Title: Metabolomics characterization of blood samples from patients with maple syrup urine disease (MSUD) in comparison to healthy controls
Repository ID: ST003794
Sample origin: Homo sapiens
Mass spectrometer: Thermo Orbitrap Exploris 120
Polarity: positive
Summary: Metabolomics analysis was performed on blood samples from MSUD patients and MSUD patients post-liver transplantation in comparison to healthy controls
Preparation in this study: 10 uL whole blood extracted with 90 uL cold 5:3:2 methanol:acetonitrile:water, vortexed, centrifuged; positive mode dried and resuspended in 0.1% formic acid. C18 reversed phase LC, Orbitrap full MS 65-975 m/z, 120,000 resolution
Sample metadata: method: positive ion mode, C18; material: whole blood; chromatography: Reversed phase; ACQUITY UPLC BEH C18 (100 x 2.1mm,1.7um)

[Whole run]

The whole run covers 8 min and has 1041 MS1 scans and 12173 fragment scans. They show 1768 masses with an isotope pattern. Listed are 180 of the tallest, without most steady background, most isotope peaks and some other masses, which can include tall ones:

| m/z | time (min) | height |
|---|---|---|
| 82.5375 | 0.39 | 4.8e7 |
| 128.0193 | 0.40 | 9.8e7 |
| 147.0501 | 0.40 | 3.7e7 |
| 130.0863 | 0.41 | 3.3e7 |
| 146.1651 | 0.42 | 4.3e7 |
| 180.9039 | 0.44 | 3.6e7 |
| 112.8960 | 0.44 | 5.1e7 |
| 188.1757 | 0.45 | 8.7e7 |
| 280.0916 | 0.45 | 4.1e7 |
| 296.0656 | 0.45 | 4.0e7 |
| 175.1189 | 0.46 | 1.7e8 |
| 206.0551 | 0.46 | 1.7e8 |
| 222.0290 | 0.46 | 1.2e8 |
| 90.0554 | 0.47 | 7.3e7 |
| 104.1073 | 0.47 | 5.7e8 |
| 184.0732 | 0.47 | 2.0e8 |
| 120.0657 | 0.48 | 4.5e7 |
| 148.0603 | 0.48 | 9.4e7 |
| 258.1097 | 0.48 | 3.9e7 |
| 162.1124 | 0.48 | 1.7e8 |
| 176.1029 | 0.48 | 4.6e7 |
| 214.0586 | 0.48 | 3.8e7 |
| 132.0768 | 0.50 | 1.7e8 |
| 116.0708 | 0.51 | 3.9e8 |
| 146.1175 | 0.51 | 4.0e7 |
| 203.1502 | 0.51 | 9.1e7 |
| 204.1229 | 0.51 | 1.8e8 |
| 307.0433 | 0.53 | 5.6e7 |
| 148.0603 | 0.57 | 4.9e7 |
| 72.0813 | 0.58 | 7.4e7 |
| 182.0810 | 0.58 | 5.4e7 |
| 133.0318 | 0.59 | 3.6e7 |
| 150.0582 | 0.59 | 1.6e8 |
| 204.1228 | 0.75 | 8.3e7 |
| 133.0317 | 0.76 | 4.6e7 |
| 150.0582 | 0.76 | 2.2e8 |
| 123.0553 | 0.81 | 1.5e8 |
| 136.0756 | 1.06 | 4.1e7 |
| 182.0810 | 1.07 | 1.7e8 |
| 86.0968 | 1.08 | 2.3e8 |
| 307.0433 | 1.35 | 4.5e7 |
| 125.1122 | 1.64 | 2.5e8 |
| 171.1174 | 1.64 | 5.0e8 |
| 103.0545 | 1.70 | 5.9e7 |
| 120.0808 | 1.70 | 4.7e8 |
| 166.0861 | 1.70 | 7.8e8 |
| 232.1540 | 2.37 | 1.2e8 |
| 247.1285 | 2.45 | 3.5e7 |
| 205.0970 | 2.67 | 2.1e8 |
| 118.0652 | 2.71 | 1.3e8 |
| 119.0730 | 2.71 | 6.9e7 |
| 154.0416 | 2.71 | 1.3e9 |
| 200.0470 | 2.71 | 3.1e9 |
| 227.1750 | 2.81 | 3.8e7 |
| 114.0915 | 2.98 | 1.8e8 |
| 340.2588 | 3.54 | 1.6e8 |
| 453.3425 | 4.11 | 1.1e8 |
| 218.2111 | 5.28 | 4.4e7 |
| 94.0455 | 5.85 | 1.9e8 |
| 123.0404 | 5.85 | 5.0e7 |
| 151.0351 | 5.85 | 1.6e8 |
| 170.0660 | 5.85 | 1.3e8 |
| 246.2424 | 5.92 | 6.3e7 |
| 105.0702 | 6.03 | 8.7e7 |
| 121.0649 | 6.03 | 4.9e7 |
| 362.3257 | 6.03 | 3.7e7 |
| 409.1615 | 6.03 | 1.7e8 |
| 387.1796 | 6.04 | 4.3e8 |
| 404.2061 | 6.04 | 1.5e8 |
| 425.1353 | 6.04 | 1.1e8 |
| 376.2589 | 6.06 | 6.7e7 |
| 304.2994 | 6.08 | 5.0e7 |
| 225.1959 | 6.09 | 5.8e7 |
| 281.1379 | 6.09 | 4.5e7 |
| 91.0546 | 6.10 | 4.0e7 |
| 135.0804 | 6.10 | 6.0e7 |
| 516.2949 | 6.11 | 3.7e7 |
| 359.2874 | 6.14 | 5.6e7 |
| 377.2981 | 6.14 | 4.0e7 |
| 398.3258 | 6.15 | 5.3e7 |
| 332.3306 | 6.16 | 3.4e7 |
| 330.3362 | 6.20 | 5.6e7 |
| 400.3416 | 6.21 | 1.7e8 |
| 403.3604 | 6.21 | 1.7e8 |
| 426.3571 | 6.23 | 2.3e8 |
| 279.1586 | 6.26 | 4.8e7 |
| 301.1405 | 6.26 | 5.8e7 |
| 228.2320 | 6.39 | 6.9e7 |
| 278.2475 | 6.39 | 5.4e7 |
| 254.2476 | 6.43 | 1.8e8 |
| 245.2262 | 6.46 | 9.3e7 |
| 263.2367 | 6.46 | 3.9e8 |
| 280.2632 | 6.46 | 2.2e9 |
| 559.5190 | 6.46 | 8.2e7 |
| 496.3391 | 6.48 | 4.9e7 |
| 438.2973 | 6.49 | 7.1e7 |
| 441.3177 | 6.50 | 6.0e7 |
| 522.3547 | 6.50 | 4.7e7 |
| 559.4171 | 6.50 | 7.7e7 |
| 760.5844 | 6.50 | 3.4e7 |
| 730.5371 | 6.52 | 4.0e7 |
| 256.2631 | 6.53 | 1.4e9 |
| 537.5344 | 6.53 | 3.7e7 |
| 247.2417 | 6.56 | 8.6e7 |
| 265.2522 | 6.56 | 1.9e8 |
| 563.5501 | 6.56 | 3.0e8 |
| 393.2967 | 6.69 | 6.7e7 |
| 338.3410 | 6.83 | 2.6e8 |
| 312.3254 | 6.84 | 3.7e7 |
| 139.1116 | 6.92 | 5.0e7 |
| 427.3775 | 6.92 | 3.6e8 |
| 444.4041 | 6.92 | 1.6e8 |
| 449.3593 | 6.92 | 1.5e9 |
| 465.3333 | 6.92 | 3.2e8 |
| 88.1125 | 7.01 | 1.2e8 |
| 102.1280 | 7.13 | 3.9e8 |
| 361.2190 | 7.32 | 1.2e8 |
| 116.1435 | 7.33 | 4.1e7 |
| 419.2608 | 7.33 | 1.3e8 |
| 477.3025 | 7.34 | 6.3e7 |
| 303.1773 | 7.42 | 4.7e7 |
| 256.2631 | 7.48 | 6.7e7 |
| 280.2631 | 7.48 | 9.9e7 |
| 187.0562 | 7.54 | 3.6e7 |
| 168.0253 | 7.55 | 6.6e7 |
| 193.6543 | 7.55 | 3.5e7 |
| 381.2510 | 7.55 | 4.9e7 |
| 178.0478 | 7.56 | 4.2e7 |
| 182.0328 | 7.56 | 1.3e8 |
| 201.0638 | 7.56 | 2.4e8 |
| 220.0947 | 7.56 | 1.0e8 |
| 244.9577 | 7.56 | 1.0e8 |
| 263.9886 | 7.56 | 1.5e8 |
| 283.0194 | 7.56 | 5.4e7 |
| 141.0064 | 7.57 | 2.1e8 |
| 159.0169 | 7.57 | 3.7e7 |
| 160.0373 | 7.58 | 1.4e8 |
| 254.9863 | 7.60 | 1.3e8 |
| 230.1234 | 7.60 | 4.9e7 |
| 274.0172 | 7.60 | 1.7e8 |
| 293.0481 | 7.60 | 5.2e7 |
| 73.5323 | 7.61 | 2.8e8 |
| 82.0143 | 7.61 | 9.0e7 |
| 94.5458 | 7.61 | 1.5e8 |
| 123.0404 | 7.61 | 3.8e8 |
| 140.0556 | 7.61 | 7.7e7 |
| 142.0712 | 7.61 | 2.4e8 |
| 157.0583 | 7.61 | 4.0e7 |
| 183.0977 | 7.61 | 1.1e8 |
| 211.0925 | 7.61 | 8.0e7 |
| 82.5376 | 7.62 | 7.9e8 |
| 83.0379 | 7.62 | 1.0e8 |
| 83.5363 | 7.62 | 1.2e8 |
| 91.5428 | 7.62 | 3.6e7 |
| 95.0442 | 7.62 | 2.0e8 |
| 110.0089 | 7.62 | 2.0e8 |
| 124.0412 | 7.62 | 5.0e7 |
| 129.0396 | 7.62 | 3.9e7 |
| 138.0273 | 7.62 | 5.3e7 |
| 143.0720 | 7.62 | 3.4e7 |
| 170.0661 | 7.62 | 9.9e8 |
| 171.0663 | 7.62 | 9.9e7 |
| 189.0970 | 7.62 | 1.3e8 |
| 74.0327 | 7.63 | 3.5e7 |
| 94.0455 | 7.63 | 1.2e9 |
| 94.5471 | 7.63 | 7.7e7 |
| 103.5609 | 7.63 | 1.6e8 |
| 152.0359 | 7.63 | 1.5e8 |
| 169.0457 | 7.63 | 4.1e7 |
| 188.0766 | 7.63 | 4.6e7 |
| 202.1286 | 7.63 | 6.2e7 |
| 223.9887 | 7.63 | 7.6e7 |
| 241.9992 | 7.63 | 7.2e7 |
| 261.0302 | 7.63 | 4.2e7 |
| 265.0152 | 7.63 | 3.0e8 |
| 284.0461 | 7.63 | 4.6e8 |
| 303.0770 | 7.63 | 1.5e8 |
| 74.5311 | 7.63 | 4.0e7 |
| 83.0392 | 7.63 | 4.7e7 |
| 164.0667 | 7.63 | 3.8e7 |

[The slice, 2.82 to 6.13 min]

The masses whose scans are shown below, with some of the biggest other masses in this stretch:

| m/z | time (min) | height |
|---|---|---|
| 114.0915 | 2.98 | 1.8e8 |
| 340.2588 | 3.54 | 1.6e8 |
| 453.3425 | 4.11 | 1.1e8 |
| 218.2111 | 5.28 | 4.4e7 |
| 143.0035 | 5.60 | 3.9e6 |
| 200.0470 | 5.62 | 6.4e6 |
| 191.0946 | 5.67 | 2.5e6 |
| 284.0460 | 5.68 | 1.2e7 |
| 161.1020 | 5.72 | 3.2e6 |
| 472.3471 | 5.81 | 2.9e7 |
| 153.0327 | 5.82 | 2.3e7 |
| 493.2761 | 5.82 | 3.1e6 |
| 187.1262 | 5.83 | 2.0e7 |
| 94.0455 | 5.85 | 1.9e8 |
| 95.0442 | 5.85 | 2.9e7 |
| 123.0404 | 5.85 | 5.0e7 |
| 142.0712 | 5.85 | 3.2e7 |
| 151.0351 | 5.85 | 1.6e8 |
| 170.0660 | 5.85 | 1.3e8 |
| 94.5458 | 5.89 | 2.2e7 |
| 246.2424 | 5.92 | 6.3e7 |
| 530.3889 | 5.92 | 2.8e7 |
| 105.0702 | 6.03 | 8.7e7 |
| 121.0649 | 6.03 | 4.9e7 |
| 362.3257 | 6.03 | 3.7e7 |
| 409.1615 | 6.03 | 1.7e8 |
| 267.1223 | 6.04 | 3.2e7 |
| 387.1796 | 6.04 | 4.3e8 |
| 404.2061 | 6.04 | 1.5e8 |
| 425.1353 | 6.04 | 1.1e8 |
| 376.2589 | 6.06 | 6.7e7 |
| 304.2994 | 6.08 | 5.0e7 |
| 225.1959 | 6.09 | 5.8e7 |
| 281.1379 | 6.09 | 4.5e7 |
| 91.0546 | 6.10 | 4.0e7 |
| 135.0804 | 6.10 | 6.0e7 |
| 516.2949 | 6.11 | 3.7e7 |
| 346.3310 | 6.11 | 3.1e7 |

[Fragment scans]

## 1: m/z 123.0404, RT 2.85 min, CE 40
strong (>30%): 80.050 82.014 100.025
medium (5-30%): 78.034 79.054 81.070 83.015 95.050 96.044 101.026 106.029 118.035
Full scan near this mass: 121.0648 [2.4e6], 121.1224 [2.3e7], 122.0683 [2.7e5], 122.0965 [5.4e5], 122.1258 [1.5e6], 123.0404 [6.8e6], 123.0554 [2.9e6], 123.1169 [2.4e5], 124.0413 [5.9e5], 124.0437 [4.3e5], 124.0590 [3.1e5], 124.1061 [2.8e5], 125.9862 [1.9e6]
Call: Likely magnesium adduct ion: MgC4H7N2O+.

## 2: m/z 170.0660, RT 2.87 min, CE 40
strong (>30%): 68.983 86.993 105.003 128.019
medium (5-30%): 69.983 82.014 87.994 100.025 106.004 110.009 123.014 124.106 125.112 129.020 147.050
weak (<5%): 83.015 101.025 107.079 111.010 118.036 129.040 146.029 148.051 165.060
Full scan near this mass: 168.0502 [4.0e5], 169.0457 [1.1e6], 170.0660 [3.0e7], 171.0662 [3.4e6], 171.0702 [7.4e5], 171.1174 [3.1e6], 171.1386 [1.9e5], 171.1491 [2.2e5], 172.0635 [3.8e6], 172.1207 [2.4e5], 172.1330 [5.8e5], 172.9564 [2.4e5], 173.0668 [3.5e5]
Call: Likely magnesium adduct ion: MgC6H12NO3+.

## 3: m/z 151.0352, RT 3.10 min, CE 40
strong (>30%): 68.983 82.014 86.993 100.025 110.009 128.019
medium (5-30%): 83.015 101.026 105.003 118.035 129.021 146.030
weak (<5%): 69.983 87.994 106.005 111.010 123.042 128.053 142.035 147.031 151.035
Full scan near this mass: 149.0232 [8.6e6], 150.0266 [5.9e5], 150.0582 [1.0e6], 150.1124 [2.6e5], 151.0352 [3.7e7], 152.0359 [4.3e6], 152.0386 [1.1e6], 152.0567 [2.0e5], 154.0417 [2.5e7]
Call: Likely magnesium adduct ion: MgC5H7N2O2+.

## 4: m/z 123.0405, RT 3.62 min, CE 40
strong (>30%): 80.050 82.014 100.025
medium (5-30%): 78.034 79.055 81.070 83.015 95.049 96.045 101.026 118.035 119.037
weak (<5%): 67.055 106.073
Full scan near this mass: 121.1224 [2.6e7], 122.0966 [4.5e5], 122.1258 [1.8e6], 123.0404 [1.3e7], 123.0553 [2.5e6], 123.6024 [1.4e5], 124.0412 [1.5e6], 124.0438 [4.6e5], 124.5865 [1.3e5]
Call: Likely magnesium adduct ion: MgC4H7N2O+.

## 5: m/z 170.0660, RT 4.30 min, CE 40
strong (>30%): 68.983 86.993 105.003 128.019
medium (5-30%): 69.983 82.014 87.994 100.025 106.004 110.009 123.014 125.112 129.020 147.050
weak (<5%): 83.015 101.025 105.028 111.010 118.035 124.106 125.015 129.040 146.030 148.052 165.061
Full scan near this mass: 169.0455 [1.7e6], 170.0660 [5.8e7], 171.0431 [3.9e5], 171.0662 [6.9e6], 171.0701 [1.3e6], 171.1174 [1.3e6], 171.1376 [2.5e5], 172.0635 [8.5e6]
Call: Likely magnesium adduct ion: MgC6H12NO3+.

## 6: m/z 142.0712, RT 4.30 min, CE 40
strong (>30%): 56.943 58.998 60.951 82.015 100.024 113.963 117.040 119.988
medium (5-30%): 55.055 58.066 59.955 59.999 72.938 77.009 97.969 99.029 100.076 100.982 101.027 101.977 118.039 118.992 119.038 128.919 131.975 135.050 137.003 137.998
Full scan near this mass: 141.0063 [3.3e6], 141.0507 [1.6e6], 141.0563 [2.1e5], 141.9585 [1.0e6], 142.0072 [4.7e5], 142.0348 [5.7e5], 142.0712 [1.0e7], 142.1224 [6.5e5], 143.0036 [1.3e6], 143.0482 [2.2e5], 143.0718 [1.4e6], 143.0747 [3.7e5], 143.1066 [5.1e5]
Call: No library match. No formula scored well. Mass differences fit C3H6 to 100.024.

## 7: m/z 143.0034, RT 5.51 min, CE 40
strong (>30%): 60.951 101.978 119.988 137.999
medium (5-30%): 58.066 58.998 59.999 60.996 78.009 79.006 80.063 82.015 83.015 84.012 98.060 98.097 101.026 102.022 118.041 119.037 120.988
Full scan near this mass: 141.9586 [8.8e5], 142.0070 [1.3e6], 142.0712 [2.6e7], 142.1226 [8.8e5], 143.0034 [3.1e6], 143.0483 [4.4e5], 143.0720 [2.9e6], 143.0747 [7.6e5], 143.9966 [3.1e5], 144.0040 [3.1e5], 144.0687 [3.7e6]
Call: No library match. No formula scored well. The spectrum may be mixed.

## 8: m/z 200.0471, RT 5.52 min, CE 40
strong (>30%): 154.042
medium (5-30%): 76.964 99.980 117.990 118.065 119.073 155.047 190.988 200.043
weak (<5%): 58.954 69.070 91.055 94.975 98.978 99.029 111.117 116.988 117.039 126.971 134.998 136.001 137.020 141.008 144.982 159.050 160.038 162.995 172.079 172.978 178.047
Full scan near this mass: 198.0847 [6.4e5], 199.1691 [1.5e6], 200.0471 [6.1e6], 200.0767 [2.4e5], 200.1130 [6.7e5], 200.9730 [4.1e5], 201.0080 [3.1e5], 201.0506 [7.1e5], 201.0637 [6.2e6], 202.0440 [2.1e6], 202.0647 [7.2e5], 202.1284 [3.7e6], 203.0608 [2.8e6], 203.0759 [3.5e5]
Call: [M+H]+ of C9H10ClNO2; best candidate, uncertain: Fenclonine, NC(Cc1ccc(Cl)cc1)C(=O)O.
Peak assignments:
154.042 C8H9ClN+ (loss of CH2O2)
119.073 C8H9N+•
118.065 C8H8N+ (loss of CH3ClO2)
Possible structures for C9H10ClNO2 [M+H]+ (probability):
54% Fenclonine, NC(Cc1ccc(Cl)cc1)C(=O)O
7% 2-Chloro-phenylalanine, NC(Cc1ccccc1Cl)C(=O)O
5% 3-chloro-phenylalanine, NC(Cc1cccc(Cl)c1)C(=O)O
34% something else

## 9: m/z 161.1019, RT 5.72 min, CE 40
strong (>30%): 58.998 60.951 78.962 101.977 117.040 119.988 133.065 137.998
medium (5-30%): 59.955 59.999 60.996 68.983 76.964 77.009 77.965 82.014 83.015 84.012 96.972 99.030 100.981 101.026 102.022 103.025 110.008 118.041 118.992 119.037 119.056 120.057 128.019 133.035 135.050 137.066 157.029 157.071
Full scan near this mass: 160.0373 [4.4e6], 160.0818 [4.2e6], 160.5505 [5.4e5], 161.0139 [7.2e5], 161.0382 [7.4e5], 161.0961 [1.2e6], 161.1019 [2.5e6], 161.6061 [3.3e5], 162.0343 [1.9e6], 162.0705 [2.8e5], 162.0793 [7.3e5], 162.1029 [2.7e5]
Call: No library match. No formula scored well. The spectrum may be mixed.

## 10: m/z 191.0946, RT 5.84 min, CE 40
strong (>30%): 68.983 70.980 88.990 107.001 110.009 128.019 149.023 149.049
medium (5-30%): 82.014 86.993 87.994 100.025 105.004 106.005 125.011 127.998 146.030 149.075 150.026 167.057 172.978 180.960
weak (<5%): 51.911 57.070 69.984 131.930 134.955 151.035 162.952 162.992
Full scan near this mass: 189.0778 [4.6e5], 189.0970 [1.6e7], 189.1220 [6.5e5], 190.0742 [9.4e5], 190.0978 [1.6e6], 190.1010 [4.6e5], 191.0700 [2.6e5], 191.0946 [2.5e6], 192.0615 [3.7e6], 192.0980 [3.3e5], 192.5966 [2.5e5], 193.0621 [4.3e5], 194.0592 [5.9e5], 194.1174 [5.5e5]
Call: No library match. No formula scored well. Mass differences fit C3H6 to 149.049.

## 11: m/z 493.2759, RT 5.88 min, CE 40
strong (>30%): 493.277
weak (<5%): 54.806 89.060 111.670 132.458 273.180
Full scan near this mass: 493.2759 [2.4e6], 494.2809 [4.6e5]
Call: Composition C22H46KO9+; not identified further. This ion alone may not settle the call.

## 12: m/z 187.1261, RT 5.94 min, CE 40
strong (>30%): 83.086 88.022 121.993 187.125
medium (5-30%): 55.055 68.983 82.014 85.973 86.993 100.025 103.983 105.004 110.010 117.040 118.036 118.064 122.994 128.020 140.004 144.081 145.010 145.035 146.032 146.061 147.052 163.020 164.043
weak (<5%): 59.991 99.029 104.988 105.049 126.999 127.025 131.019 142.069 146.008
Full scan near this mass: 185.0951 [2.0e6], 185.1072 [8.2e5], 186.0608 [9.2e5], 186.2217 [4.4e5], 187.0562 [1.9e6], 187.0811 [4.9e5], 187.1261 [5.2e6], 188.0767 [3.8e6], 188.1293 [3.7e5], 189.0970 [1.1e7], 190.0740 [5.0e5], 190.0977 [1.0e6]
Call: Tentative composition C9H19N2S+. The call may need more than this one scan. Much of the strong signal is not assigned to this ion.

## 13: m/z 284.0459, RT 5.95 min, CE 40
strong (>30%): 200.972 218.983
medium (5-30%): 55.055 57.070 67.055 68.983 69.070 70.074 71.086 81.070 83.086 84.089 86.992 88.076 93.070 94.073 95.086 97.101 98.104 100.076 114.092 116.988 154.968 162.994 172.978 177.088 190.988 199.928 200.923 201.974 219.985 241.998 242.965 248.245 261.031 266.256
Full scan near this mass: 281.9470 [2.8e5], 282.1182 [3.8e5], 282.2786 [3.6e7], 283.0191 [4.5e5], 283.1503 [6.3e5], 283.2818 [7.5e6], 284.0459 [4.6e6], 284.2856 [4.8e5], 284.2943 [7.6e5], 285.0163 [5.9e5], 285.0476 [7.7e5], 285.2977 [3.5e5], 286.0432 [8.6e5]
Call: Reads as inorganic or metal-containing ion. This scan alone may not settle the call. The spectrum may be mixed.

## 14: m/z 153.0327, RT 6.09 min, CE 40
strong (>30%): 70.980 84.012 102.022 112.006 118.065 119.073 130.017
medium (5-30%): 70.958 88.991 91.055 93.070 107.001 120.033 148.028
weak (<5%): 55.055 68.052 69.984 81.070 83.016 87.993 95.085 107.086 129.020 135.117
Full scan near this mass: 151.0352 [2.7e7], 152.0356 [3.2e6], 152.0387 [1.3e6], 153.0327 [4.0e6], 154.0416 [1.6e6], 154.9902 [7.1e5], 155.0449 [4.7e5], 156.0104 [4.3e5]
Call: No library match. No formula scored well. Low-mass fragments fit 118.065 C8H8N+, 91.055 C7H7+.

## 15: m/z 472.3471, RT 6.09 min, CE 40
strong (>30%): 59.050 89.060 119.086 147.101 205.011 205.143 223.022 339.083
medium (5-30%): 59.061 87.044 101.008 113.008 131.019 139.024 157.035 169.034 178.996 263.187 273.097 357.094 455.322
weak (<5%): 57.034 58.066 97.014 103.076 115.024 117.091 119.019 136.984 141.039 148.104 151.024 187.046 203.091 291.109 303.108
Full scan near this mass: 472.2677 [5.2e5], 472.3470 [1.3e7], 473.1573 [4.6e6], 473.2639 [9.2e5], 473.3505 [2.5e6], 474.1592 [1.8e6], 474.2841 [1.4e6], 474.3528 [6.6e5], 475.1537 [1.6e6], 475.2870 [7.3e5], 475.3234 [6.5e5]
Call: Ion C22H50NO9+, likely [M+NH4]+ of C22H46O9; structure open. This scan alone may not settle the call.
Peak assignments:
455.322 C22H47O9+ (loss of NH3)
205.143 C10H21O4+
203.091 C9H15O5+
169.034 C4H9O7+
151.024 C4H7O6+
147.101 C7H15O3+
139.024 C3H7O6+
119.086 C9H11+
103.076 C5H11O2+
89.060 C4H9O2+
87.044 C4H7O2+
59.050 C3H7O+
57.034 C3H5O+

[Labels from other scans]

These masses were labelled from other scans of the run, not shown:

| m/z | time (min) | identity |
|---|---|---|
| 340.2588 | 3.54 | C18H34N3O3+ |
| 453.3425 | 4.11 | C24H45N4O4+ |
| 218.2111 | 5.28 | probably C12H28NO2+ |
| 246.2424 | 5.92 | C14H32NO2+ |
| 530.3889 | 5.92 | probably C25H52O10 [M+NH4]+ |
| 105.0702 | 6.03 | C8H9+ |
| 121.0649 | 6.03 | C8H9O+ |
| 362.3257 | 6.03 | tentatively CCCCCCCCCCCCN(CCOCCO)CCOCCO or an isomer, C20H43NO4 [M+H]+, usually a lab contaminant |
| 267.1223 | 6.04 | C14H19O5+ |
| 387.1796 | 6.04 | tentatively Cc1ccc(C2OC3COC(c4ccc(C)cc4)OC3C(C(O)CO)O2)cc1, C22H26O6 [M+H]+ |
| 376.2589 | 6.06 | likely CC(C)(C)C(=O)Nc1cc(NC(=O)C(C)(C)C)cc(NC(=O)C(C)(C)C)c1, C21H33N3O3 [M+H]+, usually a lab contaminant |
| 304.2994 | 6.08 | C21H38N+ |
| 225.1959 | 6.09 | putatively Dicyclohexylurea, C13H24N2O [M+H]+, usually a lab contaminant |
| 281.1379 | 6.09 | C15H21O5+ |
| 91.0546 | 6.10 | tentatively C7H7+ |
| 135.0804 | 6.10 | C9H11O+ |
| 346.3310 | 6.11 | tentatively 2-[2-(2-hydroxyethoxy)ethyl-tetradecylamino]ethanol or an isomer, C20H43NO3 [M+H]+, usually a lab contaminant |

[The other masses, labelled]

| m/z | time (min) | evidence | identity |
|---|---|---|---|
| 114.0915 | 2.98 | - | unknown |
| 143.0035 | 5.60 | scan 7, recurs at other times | unknown (perhaps background, or a peak's tail) |
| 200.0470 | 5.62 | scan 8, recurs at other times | tentatively Fenclonine, C9H10ClNO2 [M+H]+, often an added standard (perhaps background, or a peak's tail) |
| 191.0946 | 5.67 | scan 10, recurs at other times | unknown (perhaps background, or a peak's tail) |
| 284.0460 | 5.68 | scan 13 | probably an inorganic or metal-containing ion |
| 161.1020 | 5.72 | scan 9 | unknown |
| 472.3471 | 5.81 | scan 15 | probably C22H46O9 [M+NH4]+ |
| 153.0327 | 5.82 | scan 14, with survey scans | probably an isotope peak of 151.0351 |
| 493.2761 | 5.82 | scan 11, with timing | probably [M+K]+ of the molecule that gives 472.3471 (C22H46O9) |
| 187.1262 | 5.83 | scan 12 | tentatively C9H19N2S+ (the spectrum may be mixed) |
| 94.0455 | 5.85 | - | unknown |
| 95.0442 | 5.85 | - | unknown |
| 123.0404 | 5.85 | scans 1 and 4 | probably a magnesium adduct ion |
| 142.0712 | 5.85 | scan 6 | unknown |
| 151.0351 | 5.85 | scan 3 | probably a magnesium adduct ion |
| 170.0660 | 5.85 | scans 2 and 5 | probably a magnesium adduct ion |
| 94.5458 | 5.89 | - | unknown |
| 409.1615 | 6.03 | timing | probably [M+Na]+ of the molecule that gives 387.1796 (C22H26O6) |
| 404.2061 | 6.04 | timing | probably [M+NH4]+ of the molecule that gives 387.1796 (C22H26O6) |
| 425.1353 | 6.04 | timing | probably [M+K]+ of the molecule that gives 387.1796 (C22H26O6) |
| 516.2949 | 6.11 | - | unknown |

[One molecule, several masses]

- At 5.81 min, 2 masses probably come from one molecule, C22H46O9: 472.3471 [M+NH4]+ and 493.2761 [M+K]+.
- At 6.04 min, 4 masses probably come from one molecule, tentatively Cc1ccc(C2OC3COC(c4ccc(C)cc4)OC3C(C(O)CO)O2)cc1 (C22H26O6): 387.1796 [M+H]+, 409.1615 [M+Na]+, 404.2061 [M+NH4]+ and 425.1353 [M+K]+.